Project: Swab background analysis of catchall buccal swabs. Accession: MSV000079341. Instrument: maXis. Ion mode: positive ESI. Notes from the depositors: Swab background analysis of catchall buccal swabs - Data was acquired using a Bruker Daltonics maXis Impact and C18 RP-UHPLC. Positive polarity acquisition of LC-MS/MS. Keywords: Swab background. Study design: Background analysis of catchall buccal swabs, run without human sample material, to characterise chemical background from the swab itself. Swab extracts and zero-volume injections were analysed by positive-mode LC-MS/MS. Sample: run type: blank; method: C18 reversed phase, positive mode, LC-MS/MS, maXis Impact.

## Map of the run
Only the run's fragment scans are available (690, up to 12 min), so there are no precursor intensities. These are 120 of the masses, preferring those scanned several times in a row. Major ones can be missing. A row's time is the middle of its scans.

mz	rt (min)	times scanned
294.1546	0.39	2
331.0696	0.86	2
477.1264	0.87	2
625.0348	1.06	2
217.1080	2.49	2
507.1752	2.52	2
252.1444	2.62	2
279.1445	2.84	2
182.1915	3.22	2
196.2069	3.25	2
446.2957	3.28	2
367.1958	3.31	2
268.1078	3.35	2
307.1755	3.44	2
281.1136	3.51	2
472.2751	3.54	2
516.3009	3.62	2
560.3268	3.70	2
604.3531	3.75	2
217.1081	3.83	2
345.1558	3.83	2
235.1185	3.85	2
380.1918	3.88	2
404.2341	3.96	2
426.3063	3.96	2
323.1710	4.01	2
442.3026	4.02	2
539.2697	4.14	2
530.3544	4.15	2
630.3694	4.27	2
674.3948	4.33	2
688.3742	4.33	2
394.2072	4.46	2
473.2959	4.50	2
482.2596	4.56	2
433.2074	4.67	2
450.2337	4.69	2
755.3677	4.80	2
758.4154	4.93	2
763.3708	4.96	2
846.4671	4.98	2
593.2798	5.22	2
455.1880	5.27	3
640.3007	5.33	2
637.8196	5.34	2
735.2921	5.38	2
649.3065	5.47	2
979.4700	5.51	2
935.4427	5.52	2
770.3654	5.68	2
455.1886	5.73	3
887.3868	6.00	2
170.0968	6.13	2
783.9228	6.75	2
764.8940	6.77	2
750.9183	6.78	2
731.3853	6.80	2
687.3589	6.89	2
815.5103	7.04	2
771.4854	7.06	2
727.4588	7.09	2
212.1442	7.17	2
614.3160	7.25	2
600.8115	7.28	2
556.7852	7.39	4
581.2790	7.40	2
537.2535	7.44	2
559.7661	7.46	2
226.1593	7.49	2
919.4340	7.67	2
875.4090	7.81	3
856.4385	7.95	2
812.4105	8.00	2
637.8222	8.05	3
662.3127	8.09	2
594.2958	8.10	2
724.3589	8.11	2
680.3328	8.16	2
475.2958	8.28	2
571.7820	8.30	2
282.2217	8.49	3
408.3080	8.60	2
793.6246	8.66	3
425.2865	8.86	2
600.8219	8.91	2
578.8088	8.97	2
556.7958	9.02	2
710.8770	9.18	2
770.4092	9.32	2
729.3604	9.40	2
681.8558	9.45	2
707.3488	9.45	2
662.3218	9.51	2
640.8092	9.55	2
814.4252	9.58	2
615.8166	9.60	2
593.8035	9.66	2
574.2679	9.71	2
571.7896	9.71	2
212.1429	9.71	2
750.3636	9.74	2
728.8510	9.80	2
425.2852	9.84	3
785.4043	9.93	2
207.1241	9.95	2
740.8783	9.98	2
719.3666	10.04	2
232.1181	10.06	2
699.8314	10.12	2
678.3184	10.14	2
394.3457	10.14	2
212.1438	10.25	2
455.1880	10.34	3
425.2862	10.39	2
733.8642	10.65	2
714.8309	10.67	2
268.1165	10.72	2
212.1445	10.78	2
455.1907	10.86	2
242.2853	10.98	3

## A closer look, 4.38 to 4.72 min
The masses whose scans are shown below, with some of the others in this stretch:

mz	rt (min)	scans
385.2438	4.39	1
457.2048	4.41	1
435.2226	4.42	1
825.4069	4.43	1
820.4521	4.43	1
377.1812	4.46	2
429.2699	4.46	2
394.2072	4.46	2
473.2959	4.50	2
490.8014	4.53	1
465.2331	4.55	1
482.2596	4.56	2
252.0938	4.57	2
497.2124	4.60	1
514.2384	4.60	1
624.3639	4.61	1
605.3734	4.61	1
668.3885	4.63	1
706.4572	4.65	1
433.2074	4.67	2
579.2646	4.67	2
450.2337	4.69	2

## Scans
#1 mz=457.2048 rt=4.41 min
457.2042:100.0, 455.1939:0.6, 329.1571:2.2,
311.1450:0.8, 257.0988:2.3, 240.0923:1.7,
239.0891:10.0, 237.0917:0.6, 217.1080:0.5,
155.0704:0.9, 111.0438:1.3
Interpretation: Likely formula C20H34O10 ([M+Na]+, ion C20H34NaO10+). This ion alone may not settle the call. (p = 0.87).
Peak assignments: 457.2042 = precursor; 311.1450 = C14H24NaO6+; 257.0988 = C10H18NaO6+; 217.1080 = C10H17O5+; 155.0704 = C8H11O3+; 111.0438 = C6H7O2+

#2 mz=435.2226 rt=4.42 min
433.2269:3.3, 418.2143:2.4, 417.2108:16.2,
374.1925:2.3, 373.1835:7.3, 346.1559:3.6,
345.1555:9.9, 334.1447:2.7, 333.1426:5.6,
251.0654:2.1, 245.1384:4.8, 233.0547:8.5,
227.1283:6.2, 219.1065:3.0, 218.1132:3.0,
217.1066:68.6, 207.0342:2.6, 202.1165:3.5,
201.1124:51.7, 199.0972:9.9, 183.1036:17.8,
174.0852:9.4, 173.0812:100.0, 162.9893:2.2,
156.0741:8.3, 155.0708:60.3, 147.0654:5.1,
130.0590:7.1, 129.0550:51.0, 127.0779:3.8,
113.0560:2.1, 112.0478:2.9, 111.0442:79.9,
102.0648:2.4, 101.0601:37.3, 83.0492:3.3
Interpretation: Elutes with scan 1, and together they fit one molecule, C20H34O10, as [M+Na]+ there and [M+H]+ here. The ion is then C20H35O10+.
Peak assignments: 417.2108 = C20H33O9+; 373.1835 = C18H29O8+; 345.1555 = C16H25O8+; 245.1384 = C12H21O5+; 227.1283 = C12H19O4+; 217.1066 = C10H17O5+; 201.1124 = C10H17O4+; 199.0972 = C10H15O4+; 183.1036 = C10H15O3+; 173.0812 = C8H13O4+; 155.0708 = C8H11O3+; 147.0654 = C6H11O4+; 129.0550 = C6H9O3+; 111.0442 = C6H7O2+; 101.0601 = C5H9O2+

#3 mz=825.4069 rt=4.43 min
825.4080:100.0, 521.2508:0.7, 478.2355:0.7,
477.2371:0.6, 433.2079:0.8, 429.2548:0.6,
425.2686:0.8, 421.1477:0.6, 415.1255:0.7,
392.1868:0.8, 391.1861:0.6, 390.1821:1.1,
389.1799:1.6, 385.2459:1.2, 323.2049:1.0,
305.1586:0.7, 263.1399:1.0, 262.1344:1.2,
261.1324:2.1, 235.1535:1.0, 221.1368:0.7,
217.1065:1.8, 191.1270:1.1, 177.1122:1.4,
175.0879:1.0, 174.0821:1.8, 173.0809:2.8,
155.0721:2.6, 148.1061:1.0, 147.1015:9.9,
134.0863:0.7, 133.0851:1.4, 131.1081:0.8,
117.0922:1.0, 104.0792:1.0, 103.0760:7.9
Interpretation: Likely formula C36H66O19 ([M+Na]+, ion C36H66NaO19+). (p = 0.88). Likely class: Carboxylic acids and derivatives. This ion alone may not settle the call.
Peak assignments: 825.4080 = precursor; 521.2508 = C20H41O15+; 385.2459 = C17H37O9+; 235.1535 = C11H23O5+; 221.1368 = C10H21O5+; 191.1270 = C9H19O4+; 177.1122 = C8H17O4+; 173.0809 = C8H13O4+; 155.0721 = C8H11O3+; 147.1015 = C7H15O3+; 133.0851 = C6H13O3+; 131.1081 = C7H15O2+; 117.0922 = C6H13O2+; 103.0760 = C5H11O2+

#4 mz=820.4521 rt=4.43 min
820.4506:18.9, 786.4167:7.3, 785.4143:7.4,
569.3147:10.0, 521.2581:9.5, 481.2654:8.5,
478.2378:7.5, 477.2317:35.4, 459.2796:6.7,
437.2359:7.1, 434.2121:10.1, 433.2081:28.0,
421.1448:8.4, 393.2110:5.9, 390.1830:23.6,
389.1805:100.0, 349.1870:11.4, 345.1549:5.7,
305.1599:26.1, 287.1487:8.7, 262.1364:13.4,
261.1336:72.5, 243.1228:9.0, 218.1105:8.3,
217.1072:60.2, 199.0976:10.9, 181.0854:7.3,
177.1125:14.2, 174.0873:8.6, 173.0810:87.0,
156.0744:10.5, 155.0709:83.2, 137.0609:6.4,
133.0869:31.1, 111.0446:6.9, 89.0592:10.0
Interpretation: Appears at about the same time as scan 3, and together they fit one molecule, C36H66O19, as [M+Na]+ there and [M+NH4]+ here. That would make the ion C36H70NO19+.
Peak assignments: 820.4506 = precursor; 786.4167 = C35H64NO18+; 785.4143 = C36H65O18+; 569.3147 = C26H49O13+; 481.2654 = C22H41O11+; 459.2796 = C20H43O11+; 433.2081 = C20H33O10+; 421.1448 = C28H21O4+; 389.1805 = C18H29O9+; 349.1870 = C16H29O8+; 345.1549 = C16H25O8+; 305.1599 = C14H25O7+; 287.1487 = C14H23O6+; 261.1336 = C12H21O6+; 243.1228 = C12H19O5+; 217.1072 = C10H17O5+; 199.0976 = C10H15O4+; 181.0854 = C10H13O3+; 177.1125 = C8H17O4+; 173.0810 = C8H13O4+; 155.0709 = C8H11O3+; 137.0609 = C8H9O2+; 133.0869 = C6H13O3+; 111.0446 = C6H7O2+; 89.0592 = C4H9O2+

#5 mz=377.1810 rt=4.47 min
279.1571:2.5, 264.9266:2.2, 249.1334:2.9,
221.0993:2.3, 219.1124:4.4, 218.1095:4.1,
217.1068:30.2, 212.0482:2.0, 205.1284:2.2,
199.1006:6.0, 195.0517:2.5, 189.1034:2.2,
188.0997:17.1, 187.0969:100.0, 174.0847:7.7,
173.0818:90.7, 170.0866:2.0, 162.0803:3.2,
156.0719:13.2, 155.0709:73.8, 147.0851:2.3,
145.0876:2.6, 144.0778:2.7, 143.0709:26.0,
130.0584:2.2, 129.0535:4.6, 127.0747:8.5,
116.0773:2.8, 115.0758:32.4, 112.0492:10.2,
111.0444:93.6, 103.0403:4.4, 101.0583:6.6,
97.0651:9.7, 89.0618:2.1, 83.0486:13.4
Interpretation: Likely formula C17H28O9 ([M+H]+, ion C17H29O9+). (p = 0.92).
Peak assignments: 217.1068 = C10H17O5+; 187.0969 = C9H15O4+; 173.0818 = C8H13O4+; 155.0709 = C8H11O3+; 143.0709 = C7H11O3+; 129.0535 = C6H9O3+; 127.0747 = C7H11O2+; 115.0758 = C6H11O2+; 111.0444 = C6H7O2+; 103.0403 = C4H7O3+; 101.0583 = C5H9O2+; 97.0651 = C6H9O+; 83.0486 = C5H7O+

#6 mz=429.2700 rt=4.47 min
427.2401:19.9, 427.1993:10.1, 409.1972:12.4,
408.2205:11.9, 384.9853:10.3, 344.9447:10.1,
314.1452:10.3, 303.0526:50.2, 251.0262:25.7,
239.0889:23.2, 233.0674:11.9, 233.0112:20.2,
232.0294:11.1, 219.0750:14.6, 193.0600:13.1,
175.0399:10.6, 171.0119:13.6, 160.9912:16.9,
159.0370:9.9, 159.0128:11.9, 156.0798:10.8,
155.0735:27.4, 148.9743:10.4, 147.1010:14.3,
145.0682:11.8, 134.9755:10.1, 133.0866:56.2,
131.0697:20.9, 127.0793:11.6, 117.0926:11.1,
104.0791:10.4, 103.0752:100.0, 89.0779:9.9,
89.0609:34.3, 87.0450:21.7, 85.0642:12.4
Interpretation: Ion formula probably C19H41O10+. (p = 0.57).
Peak assignments: 233.0674 = C9H13O7+; 175.0399 = C10H7O3+; 147.1010 = C7H15O3+; 133.0866 = C6H13O3+; 131.0697 = C6H11O3+; 117.0926 = C6H13O2+; 103.0752 = C5H11O2+; 89.0609 = C4H9O2+; 87.0450 = C4H7O2+; 85.0642 = C5H9O+

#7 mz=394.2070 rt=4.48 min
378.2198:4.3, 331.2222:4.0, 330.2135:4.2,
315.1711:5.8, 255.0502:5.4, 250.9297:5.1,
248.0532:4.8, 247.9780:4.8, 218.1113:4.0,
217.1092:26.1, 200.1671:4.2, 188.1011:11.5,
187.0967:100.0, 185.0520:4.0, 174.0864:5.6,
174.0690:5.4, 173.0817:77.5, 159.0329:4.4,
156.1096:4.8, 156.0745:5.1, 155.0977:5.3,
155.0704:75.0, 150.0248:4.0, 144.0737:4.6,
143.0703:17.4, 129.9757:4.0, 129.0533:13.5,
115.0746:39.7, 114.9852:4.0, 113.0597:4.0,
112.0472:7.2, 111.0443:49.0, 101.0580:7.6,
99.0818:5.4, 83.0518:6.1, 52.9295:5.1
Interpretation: Appears at about the same time as scan 5, and together they fit one molecule, C17H28O9, as [M+H]+ there and [M+NH4]+ here. So this ion is probably C17H32NO9+.
Peak assignments: 217.1092 = C10H17O5+; 200.1671 = C11H22NO2+; 187.0967 = C9H15O4+; 173.0817 = C8H13O4+; 155.0704 = C8H11O3+; 143.0703 = C7H11O3+; 129.0533 = C6H9O3+; 115.0746 = C6H11O2+; 113.0597 = C6H9O2+; 111.0443 = C6H7O2+; 101.0580 = C5H9O2+; 99.0818 = C6H11O+
Chance of each structure for C17H28O9 [M+NH4]+: COC(=O)CCCCC(=O)OCCOCCOC(=O)CCCCC(=O)O (in silico) 0.14; something else 0.86

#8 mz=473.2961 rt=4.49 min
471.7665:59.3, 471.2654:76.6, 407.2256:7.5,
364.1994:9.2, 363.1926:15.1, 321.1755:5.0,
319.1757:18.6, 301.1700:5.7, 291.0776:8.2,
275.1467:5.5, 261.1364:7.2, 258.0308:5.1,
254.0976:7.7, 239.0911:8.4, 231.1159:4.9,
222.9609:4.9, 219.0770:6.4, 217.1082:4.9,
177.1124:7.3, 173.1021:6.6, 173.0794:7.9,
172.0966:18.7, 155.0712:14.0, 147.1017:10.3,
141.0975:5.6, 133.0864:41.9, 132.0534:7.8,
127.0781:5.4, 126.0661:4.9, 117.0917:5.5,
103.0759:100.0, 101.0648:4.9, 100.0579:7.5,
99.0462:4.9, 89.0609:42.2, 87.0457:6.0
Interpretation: [M+H]+ of C21H44O11; best candidate, uncertain: COCCOCCOCCOCCOCCOCCOCCOCCOCCOCCO. (p = 0.61). Likely class: Organooxygen compounds.
Peak assignments: 407.2256 = C19H35O9+; 239.0911 = C12H15O5+; 231.1159 = C18H15+; 217.1082 = C10H17O5+; 177.1124 = C8H17O4+; 173.0794 = C8H13O4+; 155.0712 = C8H11O3+; 147.1017 = C7H15O3+; 133.0864 = C6H13O3+; 117.0917 = C6H13O2+; 103.0759 = C5H11O2+; 89.0609 = C4H9O2+; 87.0457 = C4H7O2+
Chance of each structure for C21H44O11 [M+H]+: COCCOCCOCCOCCOCCOCCOCCOCCOCCOCCO 0.61; something else 0.39

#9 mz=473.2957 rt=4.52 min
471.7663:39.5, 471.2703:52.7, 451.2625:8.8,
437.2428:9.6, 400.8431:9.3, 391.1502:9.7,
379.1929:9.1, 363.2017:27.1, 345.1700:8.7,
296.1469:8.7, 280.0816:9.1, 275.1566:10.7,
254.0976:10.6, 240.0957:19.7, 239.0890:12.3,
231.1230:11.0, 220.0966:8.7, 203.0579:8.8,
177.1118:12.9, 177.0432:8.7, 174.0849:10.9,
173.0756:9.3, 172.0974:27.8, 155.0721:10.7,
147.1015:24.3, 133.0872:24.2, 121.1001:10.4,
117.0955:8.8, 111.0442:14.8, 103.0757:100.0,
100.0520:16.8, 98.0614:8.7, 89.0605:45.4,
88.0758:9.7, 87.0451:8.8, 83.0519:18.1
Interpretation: Ion formula probably C21H45O11+. (p = 0.67).
Peak assignments: 239.0890 = C12H15O5+; 231.1230 = C11H19O5+; 177.1118 = C8H17O4+; 155.0721 = C8H11O3+; 147.1015 = C7H15O3+; 133.0872 = C6H13O3+; 121.1001 = C9H13+; 111.0442 = C6H7O2+; 103.0757 = C5H11O2+; 89.0605 = C4H9O2+; 87.0451 = C4H7O2+
Chance of each structure for C21H44O11 [M+H]+: COCCOCCOCCOCCOCCOCCOCCOCCOCCOCCO 0.40; CC(O)COCCOCCOCCOCCOCCOCCOCCOCCOCCO 0.06; something else 0.54

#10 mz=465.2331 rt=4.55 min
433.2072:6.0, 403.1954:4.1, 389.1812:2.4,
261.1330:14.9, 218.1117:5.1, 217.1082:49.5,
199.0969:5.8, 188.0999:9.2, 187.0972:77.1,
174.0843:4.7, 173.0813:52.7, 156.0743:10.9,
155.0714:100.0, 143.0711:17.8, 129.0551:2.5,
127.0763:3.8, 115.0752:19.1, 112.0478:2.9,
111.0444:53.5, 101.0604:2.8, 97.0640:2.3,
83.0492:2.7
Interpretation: Likely formula C21H36O11 ([M+H]+, ion C21H37O11+). (p = 0.92). Likely class: Carboxylic acids and derivatives.
Peak assignments: 433.2072 = C20H33O10+; 403.1954 = C19H31O9+; 261.1330 = C12H21O6+; 217.1082 = C10H17O5+; 199.0969 = C10H15O4+; 187.0972 = C9H15O4+; 173.0813 = C8H13O4+; 155.0714 = C8H11O3+; 143.0711 = C7H11O3+; 115.0752 = C6H11O2+; 111.0444 = C6H7O2+

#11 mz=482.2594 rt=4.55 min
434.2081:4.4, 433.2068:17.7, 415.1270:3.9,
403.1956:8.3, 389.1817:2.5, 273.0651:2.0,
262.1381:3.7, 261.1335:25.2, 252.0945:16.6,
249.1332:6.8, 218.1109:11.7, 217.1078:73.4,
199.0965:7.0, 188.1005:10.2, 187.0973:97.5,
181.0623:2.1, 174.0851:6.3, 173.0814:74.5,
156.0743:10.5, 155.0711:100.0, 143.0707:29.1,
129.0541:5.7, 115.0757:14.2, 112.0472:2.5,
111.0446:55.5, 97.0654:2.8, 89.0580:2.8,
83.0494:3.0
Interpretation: Comes out with scan 10, and the two masses fit one molecule, C21H36O11, as [M+H]+ there and [M+NH4]+ here. That would make the ion C21H40NO11+.
Peak assignments: 433.2068 = C20H33O10+; 403.1956 = C19H31O9+; 261.1335 = C12H21O6+; 249.1332 = C11H21O6+; 217.1078 = C10H17O5+; 199.0965 = C10H15O4+; 187.0973 = C9H15O4+; 173.0814 = C8H13O4+; 155.0711 = C8H11O3+; 143.0707 = C7H11O3+; 129.0541 = C6H9O3+; 115.0757 = C6H11O2+; 111.0446 = C6H7O2+

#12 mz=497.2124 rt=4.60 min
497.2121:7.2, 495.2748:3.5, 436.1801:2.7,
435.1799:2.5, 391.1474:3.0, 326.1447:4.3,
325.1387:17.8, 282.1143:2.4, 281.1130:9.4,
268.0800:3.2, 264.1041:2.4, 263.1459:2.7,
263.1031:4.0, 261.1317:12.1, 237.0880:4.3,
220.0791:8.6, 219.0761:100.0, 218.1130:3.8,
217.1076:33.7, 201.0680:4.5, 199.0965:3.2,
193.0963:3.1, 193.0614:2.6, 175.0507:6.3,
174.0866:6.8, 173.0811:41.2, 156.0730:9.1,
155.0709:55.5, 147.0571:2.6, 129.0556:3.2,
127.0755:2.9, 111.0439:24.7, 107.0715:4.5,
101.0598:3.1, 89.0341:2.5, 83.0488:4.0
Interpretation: Reads as magnesium adduct ion (MgC17H37N4O9S+). (p = 0.82)

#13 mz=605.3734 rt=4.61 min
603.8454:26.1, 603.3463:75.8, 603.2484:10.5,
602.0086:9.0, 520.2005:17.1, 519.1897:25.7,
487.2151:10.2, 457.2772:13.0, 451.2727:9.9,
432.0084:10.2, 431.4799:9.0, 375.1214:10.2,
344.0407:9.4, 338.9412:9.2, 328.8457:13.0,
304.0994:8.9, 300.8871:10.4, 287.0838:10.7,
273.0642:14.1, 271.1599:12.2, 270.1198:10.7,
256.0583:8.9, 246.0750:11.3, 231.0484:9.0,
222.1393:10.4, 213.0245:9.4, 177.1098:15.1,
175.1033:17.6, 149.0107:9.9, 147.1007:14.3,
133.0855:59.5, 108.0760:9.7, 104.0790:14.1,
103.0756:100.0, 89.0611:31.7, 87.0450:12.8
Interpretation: Likely COCCOCCOCCOCCOCCOCCOCCOCCOCCOCCOCCOCCOCCO (C27H56O14, [M+H]+).

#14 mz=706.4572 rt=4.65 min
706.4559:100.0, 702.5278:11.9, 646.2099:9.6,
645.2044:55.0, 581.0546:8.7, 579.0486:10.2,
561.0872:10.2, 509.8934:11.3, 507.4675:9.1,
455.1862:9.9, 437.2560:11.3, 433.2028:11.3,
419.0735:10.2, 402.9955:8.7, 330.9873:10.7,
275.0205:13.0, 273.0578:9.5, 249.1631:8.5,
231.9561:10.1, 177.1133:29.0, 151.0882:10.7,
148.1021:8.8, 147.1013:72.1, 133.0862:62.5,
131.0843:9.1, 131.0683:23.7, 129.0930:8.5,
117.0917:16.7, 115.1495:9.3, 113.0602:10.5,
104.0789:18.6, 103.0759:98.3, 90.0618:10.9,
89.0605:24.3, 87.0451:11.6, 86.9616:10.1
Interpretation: Low-mass fragments fit 129.0930 C7H13O2+, 115.1495 C8H19+, 89.0605 C4H9O2+, 87.0451 C4H7O2+. Often a marker: 89.0605 (polyethylene glycol unit); isomers are possible. No formula scored well. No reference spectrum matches.

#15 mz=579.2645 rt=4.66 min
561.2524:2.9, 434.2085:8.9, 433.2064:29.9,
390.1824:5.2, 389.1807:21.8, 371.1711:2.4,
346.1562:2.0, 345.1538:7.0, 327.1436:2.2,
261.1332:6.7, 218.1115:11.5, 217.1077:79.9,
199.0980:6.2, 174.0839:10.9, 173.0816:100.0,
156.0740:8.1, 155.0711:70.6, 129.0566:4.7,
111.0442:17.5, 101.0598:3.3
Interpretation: Likely formula C26H42O14 ([M+H]+, ion C26H43O14+). (p = 0.72).
Peak assignments: 433.2064 = C20H33O10+; 389.1807 = C18H29O9+; 345.1538 = C16H25O8+; 261.1332 = C12H21O6+; 217.1077 = C10H17O5+; 199.0980 = C10H15O4+; 173.0816 = C8H13O4+; 155.0711 = C8H11O3+; 129.0566 = C6H9O3+; 111.0442 = C6H7O2+
Chance of each structure for C26H42O14 [M+H]+: O=C(O)CCCCC(=O)OCCOCCOC(=O)CCCCC(=O)OCCOCCOC(=O)CCCCC(=O)O (in silico) 0.18; something else 0.82

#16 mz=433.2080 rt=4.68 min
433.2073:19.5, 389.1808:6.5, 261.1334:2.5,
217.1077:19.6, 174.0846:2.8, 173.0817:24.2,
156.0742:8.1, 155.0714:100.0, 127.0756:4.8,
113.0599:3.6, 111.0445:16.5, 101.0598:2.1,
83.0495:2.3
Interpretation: [M+H]+ of C20H32O10; a weak lead is 1,4,7,14,17,20-hexaoxacyclohexacosane-8,13,21,26-tetrone, O=C1CCCCC(=O)OCCOCCOC(=O)CCCCC(=O)OCCOCCO1 or something close to it. (p = 0.52). Likely class: Carboxylic acids and derivatives.
Peak assignments: 433.2073 = precursor; 389.1808 = C18H29O9+; 217.1077 = C10H17O5+; 173.0817 = C8H13O4+; 155.0714 = C8H11O3+; 127.0756 = C7H11O2+; 111.0445 = C6H7O2+
Chance of each structure for C20H32O10 [M+H]+: 1,4,7,14,17,20-hexaoxacyclohexacosane-8,13,21,26-tetrone, O=C1CCCCC(=O)OCCOCCOC(=O)CCCCC(=O)OCCOCCO1 0.39; something else 0.61

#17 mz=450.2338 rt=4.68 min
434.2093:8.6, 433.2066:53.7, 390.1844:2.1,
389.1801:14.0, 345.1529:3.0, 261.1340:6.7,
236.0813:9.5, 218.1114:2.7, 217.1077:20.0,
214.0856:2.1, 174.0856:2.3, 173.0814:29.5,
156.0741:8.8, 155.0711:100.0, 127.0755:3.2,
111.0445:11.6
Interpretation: Comes out with scan 16, and the two masses fit one molecule, C20H32O10, as [M+H]+ there and [M+NH4]+ here. Likely 1,4,7,14,17,20-hexaoxacyclohexacosane-8,13,21,26-tetrone, O=C1CCCCC(=O)OCCOCCOC(=O)CCCCC(=O)OCCOCCO1 (C20H32O10, [M+NH4]+). (p = 0.74). Likely class: Carboxylic acids and derivatives.
Peak assignments: 433.2066 = C20H33O10+; 389.1801 = C18H29O9+; 261.1340 = C12H21O6+; 217.1077 = C10H17O5+; 173.0814 = C8H13O4+; 155.0711 = C8H11O3+; 111.0445 = C6H7O2+
Chance of each structure for C20H32O10 [M+NH4]+: 1,4,7,14,17,20-hexaoxacyclohexacosane-8,13,21,26-tetrone, O=C1CCCCC(=O)OCCOCCOC(=O)CCCCC(=O)OCCOCCO1 0.74; something else 0.26

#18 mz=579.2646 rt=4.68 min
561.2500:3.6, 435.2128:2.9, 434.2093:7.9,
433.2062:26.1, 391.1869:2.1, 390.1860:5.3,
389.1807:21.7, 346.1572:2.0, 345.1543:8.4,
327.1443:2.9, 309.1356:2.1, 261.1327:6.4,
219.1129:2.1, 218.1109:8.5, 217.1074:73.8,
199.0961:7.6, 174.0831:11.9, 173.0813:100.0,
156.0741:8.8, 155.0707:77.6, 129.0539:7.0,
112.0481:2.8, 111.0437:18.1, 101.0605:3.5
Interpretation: Likely formula C26H42O14 ([M+H]+, ion C26H43O14+). (p = 0.72).
Peak assignments: 433.2062 = C20H33O10+; 389.1807 = C18H29O9+; 345.1543 = C16H25O8+; 261.1327 = C12H21O6+; 217.1074 = C10H17O5+; 199.0961 = C10H15O4+; 173.0813 = C8H13O4+; 155.0707 = C8H11O3+; 129.0539 = C6H9O3+; 111.0437 = C6H7O2+
Chance of each structure for C26H42O14 [M+H]+: O=C(O)CCCCC(=O)OCCOCCOC(=O)CCCCC(=O)OCCOCCOC(=O)CCCCC(=O)O (in silico) 0.18; something else 0.82

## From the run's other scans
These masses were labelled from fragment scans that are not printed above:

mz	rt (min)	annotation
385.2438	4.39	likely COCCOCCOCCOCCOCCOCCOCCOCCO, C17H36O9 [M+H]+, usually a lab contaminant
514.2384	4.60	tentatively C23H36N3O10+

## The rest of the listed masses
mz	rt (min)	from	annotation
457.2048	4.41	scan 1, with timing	probably [M+Na]+ of the molecule that gives 435.2226 (C20H34O10)
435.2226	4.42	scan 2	probably C20H34O10 [M+H]+
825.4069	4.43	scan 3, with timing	probably [M+Na]+ of the molecule that gives 820.4521 (C36H66O19)
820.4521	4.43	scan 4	probably C36H66O19 [M+NH4]+
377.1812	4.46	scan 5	probably C17H28O9 [M+H]+
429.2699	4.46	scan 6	tentatively C19H41O10+
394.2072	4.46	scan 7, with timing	probably [M+NH4]+ of the molecule that gives 377.1812 (C17H28O9)
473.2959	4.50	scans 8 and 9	tentatively COCCOCCOCCOCCOCCOCCOCCOCCOCCOCCO, C21H44O11 [M+H]+, usually a lab contaminant
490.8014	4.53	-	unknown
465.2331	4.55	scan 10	probably C21H36O11 [M+H]+
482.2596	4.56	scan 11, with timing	probably [M+NH4]+ of the molecule that gives 465.2331 (C21H36O11)
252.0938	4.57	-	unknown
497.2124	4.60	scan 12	probably a magnesium adduct ion
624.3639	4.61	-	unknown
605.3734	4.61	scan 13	likely COCCOCCOCCOCCOCCOCCOCCOCCOCCOCCOCCOCCOCCO, C27H56O14 [M+H]+, usually a lab contaminant
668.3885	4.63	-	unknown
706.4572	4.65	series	probably a PEG-type polymer or detergent, one of a series with steps of C2H4O
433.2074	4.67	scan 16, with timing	probably [M+H]+ of the molecule that gives 450.2337 (C20H32O10), usually a lab contaminant
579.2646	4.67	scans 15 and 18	probably C26H42O14 [M+H]+
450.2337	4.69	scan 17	likely 1,4,7,14,17,20-hexaoxacyclohexacosane-8,13,21,26-tetrone, C20H32O10 [M+NH4]+, usually a lab contaminant

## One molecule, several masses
- At 4.42 min, 2 masses probably come from one molecule, C20H34O10: 435.2226 [M+H]+ and 457.2048 [M+Na]+.
- At 4.43 min, 2 masses probably come from one molecule, C36H66O19: 820.4521 [M+NH4]+ and 825.4069 [M+Na]+.
- At 4.46 min, 2 masses probably come from one molecule, C17H28O9: 377.1812 [M+H]+ and 394.2072 [M+NH4]+.
- At 4.55 min, 2 masses probably come from one molecule, C21H36O11: 465.2331 [M+H]+ and 482.2596 [M+NH4]+.
- At 4.69 min, 2 masses probably come from one molecule, likely 1,4,7,14,17,20-hexaoxacyclohexacosane-8,13,21,26-tetrone (C20H32O10), usually a lab contaminant: 450.2337 [M+NH4]+ and 433.2074 [M+H]+.